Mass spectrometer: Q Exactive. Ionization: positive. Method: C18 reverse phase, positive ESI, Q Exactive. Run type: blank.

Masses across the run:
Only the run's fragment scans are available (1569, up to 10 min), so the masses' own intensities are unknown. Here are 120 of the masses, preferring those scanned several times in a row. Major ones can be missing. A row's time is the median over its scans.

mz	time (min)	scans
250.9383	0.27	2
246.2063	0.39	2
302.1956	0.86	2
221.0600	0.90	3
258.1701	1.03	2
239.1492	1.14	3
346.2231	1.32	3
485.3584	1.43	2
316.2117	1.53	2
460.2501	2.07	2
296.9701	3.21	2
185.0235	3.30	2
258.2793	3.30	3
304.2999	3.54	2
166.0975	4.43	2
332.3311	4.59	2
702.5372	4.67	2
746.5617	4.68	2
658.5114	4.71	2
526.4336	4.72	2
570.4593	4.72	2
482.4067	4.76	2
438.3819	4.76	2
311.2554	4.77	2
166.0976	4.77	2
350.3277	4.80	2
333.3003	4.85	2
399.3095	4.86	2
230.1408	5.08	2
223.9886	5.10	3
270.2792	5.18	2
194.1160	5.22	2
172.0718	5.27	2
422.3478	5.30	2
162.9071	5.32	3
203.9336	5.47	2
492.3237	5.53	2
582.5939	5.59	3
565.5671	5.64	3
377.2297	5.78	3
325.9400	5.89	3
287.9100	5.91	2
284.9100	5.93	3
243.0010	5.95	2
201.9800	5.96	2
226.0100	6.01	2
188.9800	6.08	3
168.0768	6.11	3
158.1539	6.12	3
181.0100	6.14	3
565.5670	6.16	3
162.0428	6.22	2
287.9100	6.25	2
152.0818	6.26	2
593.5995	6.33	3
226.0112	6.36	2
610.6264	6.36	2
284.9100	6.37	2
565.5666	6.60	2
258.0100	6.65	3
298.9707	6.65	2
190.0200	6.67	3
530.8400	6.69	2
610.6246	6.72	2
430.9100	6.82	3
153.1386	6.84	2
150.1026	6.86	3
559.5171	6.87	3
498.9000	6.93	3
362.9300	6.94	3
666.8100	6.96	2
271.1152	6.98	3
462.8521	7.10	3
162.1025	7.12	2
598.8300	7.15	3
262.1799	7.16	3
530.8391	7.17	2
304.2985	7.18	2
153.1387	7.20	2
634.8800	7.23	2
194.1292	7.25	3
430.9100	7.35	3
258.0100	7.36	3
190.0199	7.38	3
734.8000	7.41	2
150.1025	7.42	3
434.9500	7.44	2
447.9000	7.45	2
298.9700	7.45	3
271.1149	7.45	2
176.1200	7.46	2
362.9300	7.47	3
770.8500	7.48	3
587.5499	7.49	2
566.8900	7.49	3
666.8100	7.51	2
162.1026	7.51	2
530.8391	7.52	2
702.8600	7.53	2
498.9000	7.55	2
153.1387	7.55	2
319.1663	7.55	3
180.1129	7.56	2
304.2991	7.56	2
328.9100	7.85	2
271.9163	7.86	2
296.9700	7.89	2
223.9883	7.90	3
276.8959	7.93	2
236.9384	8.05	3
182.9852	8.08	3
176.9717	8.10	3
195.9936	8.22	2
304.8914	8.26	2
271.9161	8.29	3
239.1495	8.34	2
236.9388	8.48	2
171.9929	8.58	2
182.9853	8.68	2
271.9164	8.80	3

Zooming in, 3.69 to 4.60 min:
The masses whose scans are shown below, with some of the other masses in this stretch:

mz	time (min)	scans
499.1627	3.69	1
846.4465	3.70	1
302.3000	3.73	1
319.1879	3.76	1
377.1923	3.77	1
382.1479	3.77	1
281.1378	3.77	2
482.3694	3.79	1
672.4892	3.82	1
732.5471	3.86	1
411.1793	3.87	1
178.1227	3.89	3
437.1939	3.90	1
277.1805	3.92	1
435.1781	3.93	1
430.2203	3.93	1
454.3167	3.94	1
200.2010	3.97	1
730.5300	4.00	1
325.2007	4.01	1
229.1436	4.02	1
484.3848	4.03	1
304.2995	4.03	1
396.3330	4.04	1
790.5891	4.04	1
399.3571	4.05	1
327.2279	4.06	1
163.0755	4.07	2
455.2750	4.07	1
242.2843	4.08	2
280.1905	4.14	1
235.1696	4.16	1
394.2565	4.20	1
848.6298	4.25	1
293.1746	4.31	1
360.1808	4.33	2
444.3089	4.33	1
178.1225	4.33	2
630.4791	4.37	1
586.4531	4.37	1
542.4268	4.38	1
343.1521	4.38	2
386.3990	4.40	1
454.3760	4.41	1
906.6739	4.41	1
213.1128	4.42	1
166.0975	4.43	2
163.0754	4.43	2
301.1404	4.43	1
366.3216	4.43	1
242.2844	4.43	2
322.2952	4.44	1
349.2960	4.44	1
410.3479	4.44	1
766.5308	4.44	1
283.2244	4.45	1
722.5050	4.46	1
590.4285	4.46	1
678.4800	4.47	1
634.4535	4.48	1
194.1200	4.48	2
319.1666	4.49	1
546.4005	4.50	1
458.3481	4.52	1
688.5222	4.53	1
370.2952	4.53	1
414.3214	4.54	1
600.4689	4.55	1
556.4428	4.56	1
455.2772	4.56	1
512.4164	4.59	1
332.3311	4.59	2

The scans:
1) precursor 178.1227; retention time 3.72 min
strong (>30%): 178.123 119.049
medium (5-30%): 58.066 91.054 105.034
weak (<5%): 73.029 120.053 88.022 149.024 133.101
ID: The ion is C11H16NO+.
Candidates for C11H16NO [M]+, with the chance of each: (3-formylphenyl)methyl-trimethylazanium, C[N+](C)(C)Cc1cccc(C=O)c1, p=0.34 | (2-formylphenyl)methyl-trimethylazanium, C[N+](C)(C)Cc1ccccc1C=O, p=0.27 | trimethyl(phenacyl)azanium, C[N+](C)(C)CC(=O)c1ccccc1, p=0.16 | (4-formylphenyl)methyl-trimethylazanium, C[N+](C)(C)Cc1ccc(C=O)cc1, p=0.04 | other, p=0.19
Fragment ions: 58.066 C3H8N+ (loss of C8H8O) | 91.054 C7H7+ (loss of C4H9NO) | 105.034 C7H5O+ (loss of C4H11N) | 119.049 C8H7O+ (loss of C3H9N) | 178.123 precursor

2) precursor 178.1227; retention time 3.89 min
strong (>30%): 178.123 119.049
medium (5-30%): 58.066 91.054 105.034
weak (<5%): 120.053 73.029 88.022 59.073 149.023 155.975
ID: The ion is C11H16NO+. Class: Benzene and substituted derivatives.
Candidates for C11H16NO [M]+, with the chance of each: (3-formylphenyl)methyl-trimethylazanium, C[N+](C)(C)Cc1cccc(C=O)c1, p=0.34 | (2-formylphenyl)methyl-trimethylazanium, C[N+](C)(C)Cc1ccccc1C=O, p=0.27 | trimethyl(phenacyl)azanium, C[N+](C)(C)CC(=O)c1ccccc1, p=0.16 | (4-formylphenyl)methyl-trimethylazanium, C[N+](C)(C)Cc1ccc(C=O)cc1, p=0.04 | other, p=0.19
Fragment ions: 58.066 C3H8N+ (loss of C8H8O) | 91.054 C7H7+ (loss of C4H9NO) | 105.034 C7H5O+ (loss of C4H11N) | 119.049 C8H7O+ (loss of C3H9N) | 178.123 precursor

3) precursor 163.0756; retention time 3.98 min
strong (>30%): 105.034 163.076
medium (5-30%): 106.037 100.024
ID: The ion is C10H11O2+.
Candidates for C10H10O2 [M+H]+, with the chance of each: Benzoylacetone, CC(=O)CC(=O)c1ccccc1, p=0.41 | Allyl benzoate, C=CCOC(=O)c1ccccc1, p=0.10 | other, p=0.49
Fragment ions: 105.034 C7H5O+ (loss of C3H6O) | 163.076 precursor

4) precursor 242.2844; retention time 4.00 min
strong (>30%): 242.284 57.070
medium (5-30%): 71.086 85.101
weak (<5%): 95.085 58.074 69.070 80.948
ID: The ion is C16H36N+. Class: Organonitrogen compounds.
Fragment ions: 57.070 C4H9+ (loss of C12H27N) | 71.086 C5H11+ (loss of C11H25N) | 85.101 C6H13+ (loss of C10H23N) | 242.284 precursor

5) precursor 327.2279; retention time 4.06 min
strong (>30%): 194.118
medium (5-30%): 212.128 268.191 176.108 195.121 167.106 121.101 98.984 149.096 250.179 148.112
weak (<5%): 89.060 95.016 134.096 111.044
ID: C17H31N2O4+; most likely C17H27NO4 as [M+NH4]+. No structure assigned.
Fragment ions: 121.101 C9H13+ | 148.112 C10H14N+ (loss of C7H17NO4) | 149.096 C10H13O+ (loss of C7H18N2O3) | 167.106 C10H15O2+ (loss of C7H16N2O2) | 176.108 C11H14NO+ | 194.118 C11H16NO2+ (loss of C6H15NO2) | 212.128 C11H18NO3+ (loss of C6H13NO) | 250.179 C15H24NO2+ (loss of C2H7NO2) | 268.191 C15H26NO3+ (loss of C2H5NO)

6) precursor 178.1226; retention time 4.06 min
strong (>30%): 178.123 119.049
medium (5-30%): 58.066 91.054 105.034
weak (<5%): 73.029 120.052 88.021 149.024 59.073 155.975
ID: The ion is C11H16NO+.
Candidates for C11H16NO [M]+, with the chance of each: (3-formylphenyl)methyl-trimethylazanium, C[N+](C)(C)Cc1cccc(C=O)c1, p=0.34 | (2-formylphenyl)methyl-trimethylazanium, C[N+](C)(C)Cc1ccccc1C=O, p=0.27 | trimethyl(phenacyl)azanium, C[N+](C)(C)CC(=O)c1ccccc1, p=0.16 | (4-formylphenyl)methyl-trimethylazanium, C[N+](C)(C)Cc1ccc(C=O)cc1, p=0.04 | other, p=0.19
Fragment ions: 58.066 C3H8N+ (loss of C8H8O) | 91.054 C7H7+ (loss of C4H9NO) | 105.034 C7H5O+ (loss of C4H11N) | 119.049 C8H7O+ (loss of C3H9N) | 178.123 precursor

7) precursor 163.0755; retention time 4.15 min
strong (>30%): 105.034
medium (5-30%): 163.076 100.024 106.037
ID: The ion is C10H11O2+.
Candidates for C10H10O2 [M+H]+, with the chance of each: Benzoylacetone, CC(=O)CC(=O)c1ccccc1, p=0.41 | Allyl benzoate, C=CCOC(=O)c1ccccc1, p=0.10 | other, p=0.49
Fragment ions: 105.034 C7H5O+ (loss of C3H6O) | 163.076 precursor

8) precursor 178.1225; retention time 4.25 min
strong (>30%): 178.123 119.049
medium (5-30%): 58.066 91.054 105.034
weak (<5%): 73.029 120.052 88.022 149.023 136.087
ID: The ion is C11H16NO+.
Candidates for C11H16NO [M]+, with the chance of each: (3-formylphenyl)methyl-trimethylazanium, C[N+](C)(C)Cc1cccc(C=O)c1, p=0.34 | (2-formylphenyl)methyl-trimethylazanium, C[N+](C)(C)Cc1ccccc1C=O, p=0.27 | trimethyl(phenacyl)azanium, C[N+](C)(C)CC(=O)c1ccccc1, p=0.16 | (4-formylphenyl)methyl-trimethylazanium, C[N+](C)(C)Cc1ccc(C=O)cc1, p=0.04 | other, p=0.19
Fragment ions: 58.066 C3H8N+ (loss of C8H8O) | 91.054 C7H7+ (loss of C4H9NO) | 105.034 C7H5O+ (loss of C4H11N) | 119.049 C8H7O+ (loss of C3H9N) | 178.123 precursor

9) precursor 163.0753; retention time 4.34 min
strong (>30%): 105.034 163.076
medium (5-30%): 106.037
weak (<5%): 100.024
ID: C10H11O2+; most likely C10H10O2 as [M+H]+. No structure assigned.
Fragment ions: 105.034 C7H5O+ (loss of C3H6O) | 163.076 precursor

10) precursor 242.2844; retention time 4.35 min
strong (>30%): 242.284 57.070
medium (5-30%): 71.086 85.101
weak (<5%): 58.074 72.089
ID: The ion is C16H36N+. Class: Organonitrogen compounds.
Fragment ions: 57.070 C4H9+ (loss of C12H27N) | 71.086 C5H11+ (loss of C11H25N) | 85.101 C6H13+ (loss of C10H23N) | 242.284 precursor

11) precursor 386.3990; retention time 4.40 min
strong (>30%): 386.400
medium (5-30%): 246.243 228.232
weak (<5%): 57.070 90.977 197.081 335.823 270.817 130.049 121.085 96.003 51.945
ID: Ion formula probably C24H52NO2+. Class: Organonitrogen compounds.
Candidates for C24H52NO2 [M]+, with the chance of each: didecyl-bis(2-hydroxyethyl)azanium, CCCCCCCCCC[N+](CCO)(CCO)CCCCCCCCCC, p=0.33 | didecyl-(2,3-dihydroxypropyl)-methylazanium, CCCCCCCCCC[N+](C)(CCCCCCCCCC)CC(O)CO, p=0.04 | other, p=0.63
Fragment ions: 57.070 C4H9+ | 228.232 C14H30NO+ (loss of C10H22O) | 246.243 C14H32NO2+ (loss of C10H20) | 386.400 precursor

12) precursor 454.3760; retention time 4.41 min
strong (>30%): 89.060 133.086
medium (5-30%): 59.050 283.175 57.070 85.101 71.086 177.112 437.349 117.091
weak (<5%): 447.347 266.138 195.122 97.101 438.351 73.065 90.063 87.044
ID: C23H52NO7+; most likely C23H48O7 as [M+NH4]+. No structure assigned. Class: Organooxygen compounds.
Candidates for C23H48O7 [M+NH4]+, with the chance of each: CCCCCCCCCCCOCCOCCOCCOCCOCCOCCO, p=0.13 | CCCCCCCCCC(C)OCCOCCOCCOCCOCCOCCO (in silico), p=0.11 | CCCCCCC(CCCC)OCCOCCOCCOCCOCCOCCO, p=0.03 | CCCCCCCCC(CC)OCCOCCOCCOCCOCCOCCO (in silico), p=0.03 | other, p=0.70
Fragment ions: 57.070 C4H9+ | 59.050 C3H7O+ | 71.086 C5H11+ | 85.101 C6H13+ | 89.060 C4H9O2+ | 117.091 C6H13O2+ | 133.086 C6H13O3+ | 177.112 C8H17O4+ | 283.175 C12H27O7+ (loss of C11H25N) | 437.349 C23H49O7+ (loss of NH3)

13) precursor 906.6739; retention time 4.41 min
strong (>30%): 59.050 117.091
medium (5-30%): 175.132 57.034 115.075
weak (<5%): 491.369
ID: [M+NH4]+ of C45H92O16, probably CC(O)COC(C)COC(C)COC(C)COC(C)COC(C)COC(C)COC(C)COC(C)COC(C)COC(C)COC(C)COC(C)COC(C)COC(C)CO. Class: Organooxygen compounds.
Candidates for C45H92O16 [M+NH4]+, with the chance of each: CC(O)COC(C)COC(C)COC(C)COC(C)COC(C)COC(C)COC(C)COC(C)COC(C)COC(C)COC(C)COC(C)COC(C)COC(C)CO, p=0.78 | other, p=0.22
Fragment ions: 57.034 C3H5O+ | 59.050 C3H7O+ | 115.075 C6H11O2+ | 117.091 C6H13O2+ | 175.132 C9H19O3+

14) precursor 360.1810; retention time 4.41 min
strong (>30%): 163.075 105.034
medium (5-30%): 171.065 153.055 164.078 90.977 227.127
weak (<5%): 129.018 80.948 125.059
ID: Ion formula probably C20H26NO5+.
Fragment ions: 105.034 C7H5O+ | 129.018 C5H5O4+ | 153.055 C8H9O3+ | 163.075 C10H11O2+ (loss of C10H15NO3) | 171.065 C8H11O4+ (loss of C12H15NO) | 227.127 C12H19O4+ (loss of C8H7NO)

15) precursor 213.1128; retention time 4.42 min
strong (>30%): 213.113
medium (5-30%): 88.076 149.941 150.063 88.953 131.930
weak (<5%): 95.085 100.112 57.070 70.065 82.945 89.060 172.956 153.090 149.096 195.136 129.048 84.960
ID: Mass differences fit CH2O2 + H2O to 149.096. Fragments with one fitting formula: 95.085 C7H11+, 89.060 C4H9O2+, 88.076 C4H10NO+, 70.065 C4H8N+, 57.070 C4H9+. Possible markers: 89.060 (polyethylene glycol unit), 70.065 (proline immonium). No confident formula. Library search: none.

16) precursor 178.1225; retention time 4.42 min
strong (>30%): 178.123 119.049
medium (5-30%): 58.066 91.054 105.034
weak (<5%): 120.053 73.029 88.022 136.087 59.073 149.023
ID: The ion is C11H16NO+.
Candidates for C11H16NO [M]+, with the chance of each: (3-formylphenyl)methyl-trimethylazanium, C[N+](C)(C)Cc1cccc(C=O)c1, p=0.34 | (2-formylphenyl)methyl-trimethylazanium, C[N+](C)(C)Cc1ccccc1C=O, p=0.27 | trimethyl(phenacyl)azanium, C[N+](C)(C)CC(=O)c1ccccc1, p=0.16 | (4-formylphenyl)methyl-trimethylazanium, C[N+](C)(C)Cc1ccc(C=O)cc1, p=0.04 | other, p=0.19
Fragment ions: 58.066 C3H8N+ (loss of C8H8O) | 91.054 C7H7+ (loss of C4H9NO) | 105.034 C7H5O+ (loss of C4H11N) | 119.049 C8H7O+ (loss of C3H9N) | 178.123 precursor

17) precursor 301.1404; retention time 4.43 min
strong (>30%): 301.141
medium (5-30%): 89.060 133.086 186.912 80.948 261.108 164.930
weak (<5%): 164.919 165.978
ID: Ion formula probably C16H22NaO4+. A better scan would help confirm this.

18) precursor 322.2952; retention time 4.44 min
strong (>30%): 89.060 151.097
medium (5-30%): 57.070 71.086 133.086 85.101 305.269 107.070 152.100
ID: [M+NH4]+ of C17H36O4; probably 2-[2-(2-undecoxyethoxy)ethoxy]ethanol, CCCCCCCCCCCOCCOCCOCCO or a near isomer. Class: Organooxygen compounds.
Fragment ions: 57.070 C4H9+ | 71.086 C5H11+ | 85.101 C6H13+ | 107.070 C4H11O3+ | 151.097 C6H15O4+ (loss of C11H25N) | 305.269 C17H37O4+ (loss of NH3)

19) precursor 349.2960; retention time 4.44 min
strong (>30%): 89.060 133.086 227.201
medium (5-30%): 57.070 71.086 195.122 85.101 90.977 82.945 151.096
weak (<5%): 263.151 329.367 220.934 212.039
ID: Tentatively 2-[2-[2-(2-undecoxyethoxy)ethoxy]ethoxy]ethanol, CCCCCCCCCCCOCCOCCOCCOCCO or a related isomer (C19H40O5, [M+H]+). Class: Organooxygen compounds.
Fragment ions: 57.070 C4H9+ | 71.086 C5H11+ | 85.101 C6H13+ | 151.096 C6H15O4+ (loss of C13H26O) | 195.122 C8H19O5+ (loss of C11H22)

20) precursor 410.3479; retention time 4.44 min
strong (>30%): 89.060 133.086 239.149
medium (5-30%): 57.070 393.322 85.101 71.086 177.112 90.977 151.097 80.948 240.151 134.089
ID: Tentatively 2-[2-[2-[2-(2-undecoxyethoxy)ethoxy]ethoxy]ethoxy]ethanol, CCCCCCCCCCCOCCOCCOCCOCCOCCO or a related isomer (C21H44O6, [M+NH4]+). Class: Organooxygen compounds.
Fragment ions: 57.070 C4H9+ | 71.086 C5H11+ | 85.101 C6H13+ | 151.097 C6H15O4+ | 239.149 C10H23O6+ (loss of C11H25N) | 393.322 C21H45O6+ (loss of NH3)

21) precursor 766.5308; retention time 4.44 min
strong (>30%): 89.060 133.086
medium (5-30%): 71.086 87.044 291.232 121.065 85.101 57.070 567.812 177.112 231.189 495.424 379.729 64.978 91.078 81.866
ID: Tentatively CCCCCCCCCc1ccc(OCCOCCOCCOCCOCCOCCOCCOCCOCCOCCOCCOCCO)cc1 or a related isomer (C39H72O13, [M+NH4]+). Class: Phenol ethers.
Candidates for C39H72O13 [M+NH4]+, with the chance of each: CCCCCCCCCc1ccc(OCCOCCOCCOCCOCCOCCOCCOCCOCCOCCOCCOCCO)cc1, p=0.34 | CCCCCCC(C)(C)c1ccc(OCCOCCOCCOCCOCCOCCOCCOCCOCCOCCOCCOCCO)cc1, p=0.10 | CCC(C)CCC(CC)c1ccc(OCCOCCOCCOCCOCCOCCOCCOCCOCCOCCOCCOCCO)cc1, p=0.06 | CCCCC(CCCC)c1ccc(OCCOCCOCCOCCOCCOCCOCCOCCOCCOCCOCCOCCO)cc1, p=0.03 | other, p=0.47
Fragment ions: 57.070 C4H9+ | 71.086 C5H11+ | 85.101 C6H13+ | 87.044 C4H7O2+ | 89.060 C4H9O2+ | 121.065 C8H9O+ | 133.086 C6H13O3+ | 177.112 C8H17O4+ | 291.232 C19H31O2+

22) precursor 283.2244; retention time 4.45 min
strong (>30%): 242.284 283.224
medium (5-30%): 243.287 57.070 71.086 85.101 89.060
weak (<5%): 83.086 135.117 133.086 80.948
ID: Fragments with one fitting formula: 89.060 C4H9O2+, 85.101 C6H13+, 71.086 C5H11+, 57.070 C4H9+. No confident formula. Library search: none.

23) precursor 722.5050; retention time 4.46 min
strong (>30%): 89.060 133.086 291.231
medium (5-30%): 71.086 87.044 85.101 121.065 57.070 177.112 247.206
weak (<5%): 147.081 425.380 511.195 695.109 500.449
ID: Tentatively CCCCCCCCCc1ccc(OCCOCCOCCOCCOCCOCCOCCOCCOCCOCCOCCO)cc1 or a related isomer (C37H68O12, [M+NH4]+). Class: Phenol ethers.
Candidates for C37H68O12 [M+NH4]+, with the chance of each: CCCCCCCCCc1ccc(OCCOCCOCCOCCOCCOCCOCCOCCOCCOCCOCCO)cc1, p=0.37 | CCCCCCC(C)(C)c1ccc(OCCOCCOCCOCCOCCOCCOCCOCCOCCOCCOCCO)cc1, p=0.11 | CCC(C)CCC(CC)c1ccc(OCCOCCOCCOCCOCCOCCOCCOCCOCCOCCOCCO)cc1, p=0.06 | other, p=0.46
Fragment ions: 57.070 C4H9+ | 71.086 C5H11+ | 85.101 C6H13+ | 87.044 C4H7O2+ | 89.060 C4H9O2+ | 121.065 C8H9O+ | 133.086 C6H13O3+ | 147.081 C10H11O+ | 177.112 C8H17O4+ | 247.206 C17H27O+ | 291.231 C19H31O2+

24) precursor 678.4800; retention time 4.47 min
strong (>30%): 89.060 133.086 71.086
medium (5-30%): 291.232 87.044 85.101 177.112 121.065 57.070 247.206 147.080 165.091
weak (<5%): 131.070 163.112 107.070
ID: C35H68NO11+; most likely C35H64O11 as [M+NH4]+. No structure assigned. Class: Phenol ethers.
Candidates for C35H64O11 [M+NH4]+, with the chance of each: CCCCCCCCCc1ccc(OCCOCCOCCOCCOCCOCCOCCOCCOCCOCCO)cc1, p=0.29 | CCCCCCC(C)(C)c1ccc(OCCOCCOCCOCCOCCOCCOCCOCCOCCOCCO)cc1, p=0.14 | CC(C)C(C)CC(C)(C)c1ccc(OCCOCCOCCOCCOCCOCCOCCOCCOCCOCCO)cc1, p=0.06 | CC(C)CCCCCCc1ccc(OCCOCCOCCOCCOCCOCCOCCOCCOCCOCCO)cc1, p=0.03 | other, p=0.48
Fragment ions: 57.070 C4H9+ | 71.086 C5H11+ | 85.101 C6H13+ | 87.044 C4H7O2+ | 89.060 C4H9O2+ | 121.065 C8H9O+ | 131.070 C6H11O3+ | 133.086 C6H13O3+ | 147.080 C10H11O+ | 165.091 C10H13O2+ | 177.112 C8H17O4+ | 247.206 C17H27O+ | 291.232 C19H31O2+

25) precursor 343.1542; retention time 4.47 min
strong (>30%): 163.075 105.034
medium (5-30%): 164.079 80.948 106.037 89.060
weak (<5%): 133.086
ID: Tentatively Di(propylene glycol) dibenzoate, CC(COCC(C)OC(=O)c1ccccc1)OC(=O)c1ccccc1 (C20H22O5, [M+H]+). Class: Benzene and substituted derivatives.
Candidates for C20H22O5 [M+H]+, with the chance of each: Di(propylene glycol) dibenzoate, CC(COCC(C)OC(=O)c1ccccc1)OC(=O)c1ccccc1, p=0.61 | 2-(2-benzoyloxypropoxy)propyl benzoate, CC(COC(=O)c1ccccc1)OCC(C)OC(=O)c1ccccc1, p=0.11 | 3-(3-benzoyloxypropoxy)propyl benzoate, O=C(OCCCOCCCOC(=O)c1ccccc1)c1ccccc1, p=0.10 | 2-(1-benzoyloxypropan-2-yloxy)propyl benzoate, CC(COC(=O)c1ccccc1)OC(C)COC(=O)c1ccccc1, p=0.09 | other, p=0.09
Fragment ions: 105.034 C7H5O+ | 163.075 C10H11O2+ (loss of C10H12O3)

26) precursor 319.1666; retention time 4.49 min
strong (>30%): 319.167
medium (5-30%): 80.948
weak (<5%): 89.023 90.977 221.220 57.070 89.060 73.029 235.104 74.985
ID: Fragments with one fitting formula: 89.060 C4H9O2+, 89.023 C3H5O3+, 73.029 C3H5O2+, 57.070 C4H9+. Possible markers: 89.060 (polyethylene glycol unit). No confident formula. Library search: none.

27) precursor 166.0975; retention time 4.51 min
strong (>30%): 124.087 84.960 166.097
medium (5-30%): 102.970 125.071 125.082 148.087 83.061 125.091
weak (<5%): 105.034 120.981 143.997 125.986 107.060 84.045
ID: Ion formula probably C8H12N3O+.
Candidates for C8H11N3O [M+H]+, with the chance of each: N-(4,6-dimethylpyrimidin-2-yl)acetamide, CC(=O)Nc1nc(C)cc(C)n1, p=0.04 | 1-(4,6-dimethyl-1,3,5-triazin-2-yl)propan-2-one, CC(=O)Cc1nc(C)nc(C)n1, p=0.03 | N-(2,6-dimethylpyrimidin-4-yl)acetamide, CC(=O)Nc1cc(C)nc(C)n1 (in silico), p=0.03 | other, p=0.90
Fragment ions: 83.061 C4H7N2+ (loss of C4H5NO) | 105.034 C7H5O+ (loss of CH7N3) | 124.087 C6H10N3+ (loss of C2H2O) | 125.071 C6H9N2O+ (loss of C2H3N) | 148.087 C8H10N3+ (loss of H2O) | 166.097 precursor

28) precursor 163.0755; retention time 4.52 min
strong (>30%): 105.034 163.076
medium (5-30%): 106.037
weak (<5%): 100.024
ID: The ion is C10H11O2+. Possibly formed in the source.
Fragment ions: 105.034 C7H5O+ (loss of C3H6O) | 163.076 precursor

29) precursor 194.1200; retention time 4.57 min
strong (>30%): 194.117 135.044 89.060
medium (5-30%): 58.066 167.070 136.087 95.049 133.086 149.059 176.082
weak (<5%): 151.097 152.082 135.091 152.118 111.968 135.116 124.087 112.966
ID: Fragments with one fitting formula: 89.060 C4H9O2+, 58.066 C3H8N+. Possible markers: 89.060 (polyethylene glycol unit). No confident formula. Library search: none.

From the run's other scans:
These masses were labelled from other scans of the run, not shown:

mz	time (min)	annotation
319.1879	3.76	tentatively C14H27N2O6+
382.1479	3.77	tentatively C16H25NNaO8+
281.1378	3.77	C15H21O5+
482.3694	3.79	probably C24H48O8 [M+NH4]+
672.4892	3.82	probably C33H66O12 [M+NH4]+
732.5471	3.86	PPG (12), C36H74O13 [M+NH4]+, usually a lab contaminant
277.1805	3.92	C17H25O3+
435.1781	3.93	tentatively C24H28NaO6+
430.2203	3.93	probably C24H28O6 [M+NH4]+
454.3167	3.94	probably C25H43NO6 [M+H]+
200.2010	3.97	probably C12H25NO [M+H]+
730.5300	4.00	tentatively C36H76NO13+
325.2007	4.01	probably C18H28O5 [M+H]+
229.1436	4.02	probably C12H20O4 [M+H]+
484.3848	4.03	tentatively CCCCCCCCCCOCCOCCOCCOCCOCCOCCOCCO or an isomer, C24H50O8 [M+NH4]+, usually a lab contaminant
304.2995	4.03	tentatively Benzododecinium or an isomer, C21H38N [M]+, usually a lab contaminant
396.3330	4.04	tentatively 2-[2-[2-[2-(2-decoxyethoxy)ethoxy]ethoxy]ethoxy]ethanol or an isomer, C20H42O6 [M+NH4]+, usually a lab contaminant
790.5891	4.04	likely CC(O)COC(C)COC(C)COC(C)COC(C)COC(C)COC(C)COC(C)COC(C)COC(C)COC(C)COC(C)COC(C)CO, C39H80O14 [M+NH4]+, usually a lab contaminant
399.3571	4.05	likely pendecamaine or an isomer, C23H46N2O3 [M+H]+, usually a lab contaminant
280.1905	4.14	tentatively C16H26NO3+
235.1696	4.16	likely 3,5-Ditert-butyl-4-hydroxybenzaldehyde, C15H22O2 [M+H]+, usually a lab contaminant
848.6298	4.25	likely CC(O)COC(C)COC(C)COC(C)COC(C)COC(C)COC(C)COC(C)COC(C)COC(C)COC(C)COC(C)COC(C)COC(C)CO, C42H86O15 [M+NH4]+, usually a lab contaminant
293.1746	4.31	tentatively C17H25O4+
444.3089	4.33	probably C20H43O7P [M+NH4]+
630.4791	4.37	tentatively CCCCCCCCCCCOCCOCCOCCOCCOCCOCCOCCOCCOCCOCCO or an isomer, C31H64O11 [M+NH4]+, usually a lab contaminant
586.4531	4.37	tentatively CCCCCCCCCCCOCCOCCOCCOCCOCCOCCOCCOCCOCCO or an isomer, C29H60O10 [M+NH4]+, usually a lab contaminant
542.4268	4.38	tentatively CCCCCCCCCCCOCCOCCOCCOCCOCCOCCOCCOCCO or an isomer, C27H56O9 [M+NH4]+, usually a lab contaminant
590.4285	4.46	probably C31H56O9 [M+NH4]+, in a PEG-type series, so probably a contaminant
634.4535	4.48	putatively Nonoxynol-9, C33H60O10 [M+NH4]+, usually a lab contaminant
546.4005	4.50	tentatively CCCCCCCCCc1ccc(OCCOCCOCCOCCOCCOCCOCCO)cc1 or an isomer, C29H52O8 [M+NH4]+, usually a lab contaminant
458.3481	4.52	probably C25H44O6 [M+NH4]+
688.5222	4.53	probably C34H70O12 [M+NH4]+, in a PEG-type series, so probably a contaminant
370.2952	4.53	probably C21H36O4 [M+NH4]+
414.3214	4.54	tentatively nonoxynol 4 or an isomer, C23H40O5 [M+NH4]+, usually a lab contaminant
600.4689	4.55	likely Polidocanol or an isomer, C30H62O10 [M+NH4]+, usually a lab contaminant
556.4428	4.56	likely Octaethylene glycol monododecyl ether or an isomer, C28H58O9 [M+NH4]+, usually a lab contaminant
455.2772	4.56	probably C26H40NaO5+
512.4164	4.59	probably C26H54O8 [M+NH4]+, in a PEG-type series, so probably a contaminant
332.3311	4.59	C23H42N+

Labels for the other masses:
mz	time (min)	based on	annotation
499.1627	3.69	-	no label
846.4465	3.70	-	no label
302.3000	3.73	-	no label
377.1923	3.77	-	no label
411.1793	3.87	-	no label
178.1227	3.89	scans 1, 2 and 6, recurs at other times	C11H16NO+ (perhaps background, or a peak's tail)
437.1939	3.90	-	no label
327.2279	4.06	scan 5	probably C17H27NO4 [M+NH4]+
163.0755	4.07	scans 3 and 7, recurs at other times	C10H11O2+ (perhaps background, or a peak's tail)
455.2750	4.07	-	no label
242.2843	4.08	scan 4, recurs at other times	C16H36N+ (perhaps background, or a peak's tail)
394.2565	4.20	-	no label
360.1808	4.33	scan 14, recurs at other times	tentatively C20H26NO5+ (perhaps background, or a peak's tail)
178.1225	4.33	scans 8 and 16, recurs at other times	C11H16NO+ (perhaps background, or a peak's tail)
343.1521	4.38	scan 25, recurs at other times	tentatively Di(propylene glycol) dibenzoate, C20H22O5 [M+H]+, usually a lab contaminant (perhaps background, or a peak's tail)
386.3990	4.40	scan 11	tentatively C24H52NO2+
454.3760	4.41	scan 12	probably C23H48O7 [M+NH4]+
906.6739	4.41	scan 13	likely CC(O)COC(C)COC(C)COC(C)COC(C)COC(C)COC(C)COC(C)COC(C)COC(C)COC(C)COC(C)COC(C)COC(C)COC(C)CO, C45H92O16 [M+NH4]+, usually a lab contaminant
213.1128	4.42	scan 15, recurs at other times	no label (perhaps background, or a peak's tail)
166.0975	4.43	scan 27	tentatively C8H12N3O+
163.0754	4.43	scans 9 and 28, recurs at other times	probably C10H10O2 [M+H]+ (perhaps background, or a peak's tail)
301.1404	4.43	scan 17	tentatively C16H22NaO4+
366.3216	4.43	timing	probably [M+NH4]+ of the molecule that gives 349.2960 (C19H40O5), usually a lab contaminant
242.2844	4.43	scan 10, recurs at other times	C16H36N+ (perhaps background, or a peak's tail)
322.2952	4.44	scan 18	likely 2-[2-(2-undecoxyethoxy)ethoxy]ethanol or an isomer, C17H36O4 [M+NH4]+, usually a lab contaminant
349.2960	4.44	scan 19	tentatively 2-[2-[2-(2-undecoxyethoxy)ethoxy]ethoxy]ethanol or an isomer, C19H40O5 [M+H]+, usually a lab contaminant
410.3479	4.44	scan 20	tentatively 2-[2-[2-[2-(2-undecoxyethoxy)ethoxy]ethoxy]ethoxy]ethanol or an isomer, C21H44O6 [M+NH4]+, usually a lab contaminant
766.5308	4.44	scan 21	tentatively CCCCCCCCCc1ccc(OCCOCCOCCOCCOCCOCCOCCOCCOCCOCCOCCOCCO)cc1 or an isomer, C39H72O13 [M+NH4]+, usually a lab contaminant
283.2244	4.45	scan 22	no label
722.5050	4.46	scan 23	tentatively CCCCCCCCCc1ccc(OCCOCCOCCOCCOCCOCCOCCOCCOCCOCCOCCO)cc1 or an isomer, C37H68O12 [M+NH4]+, usually a lab contaminant
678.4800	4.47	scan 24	probably C35H64O11 [M+NH4]+, in a PEG-type series, so probably a contaminant
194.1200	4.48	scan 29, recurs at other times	no label (perhaps background, or a peak's tail)
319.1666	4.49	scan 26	no label

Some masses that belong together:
- At 4.44 min, 2 masses probably come from one molecule, tentatively 2-[2-[2-(2-undecoxyethoxy)ethoxy]ethoxy]ethanol or an isomer (C19H40O5), usually a lab contaminant: 349.2960 [M+H]+ and 366.3216 [M+NH4]+.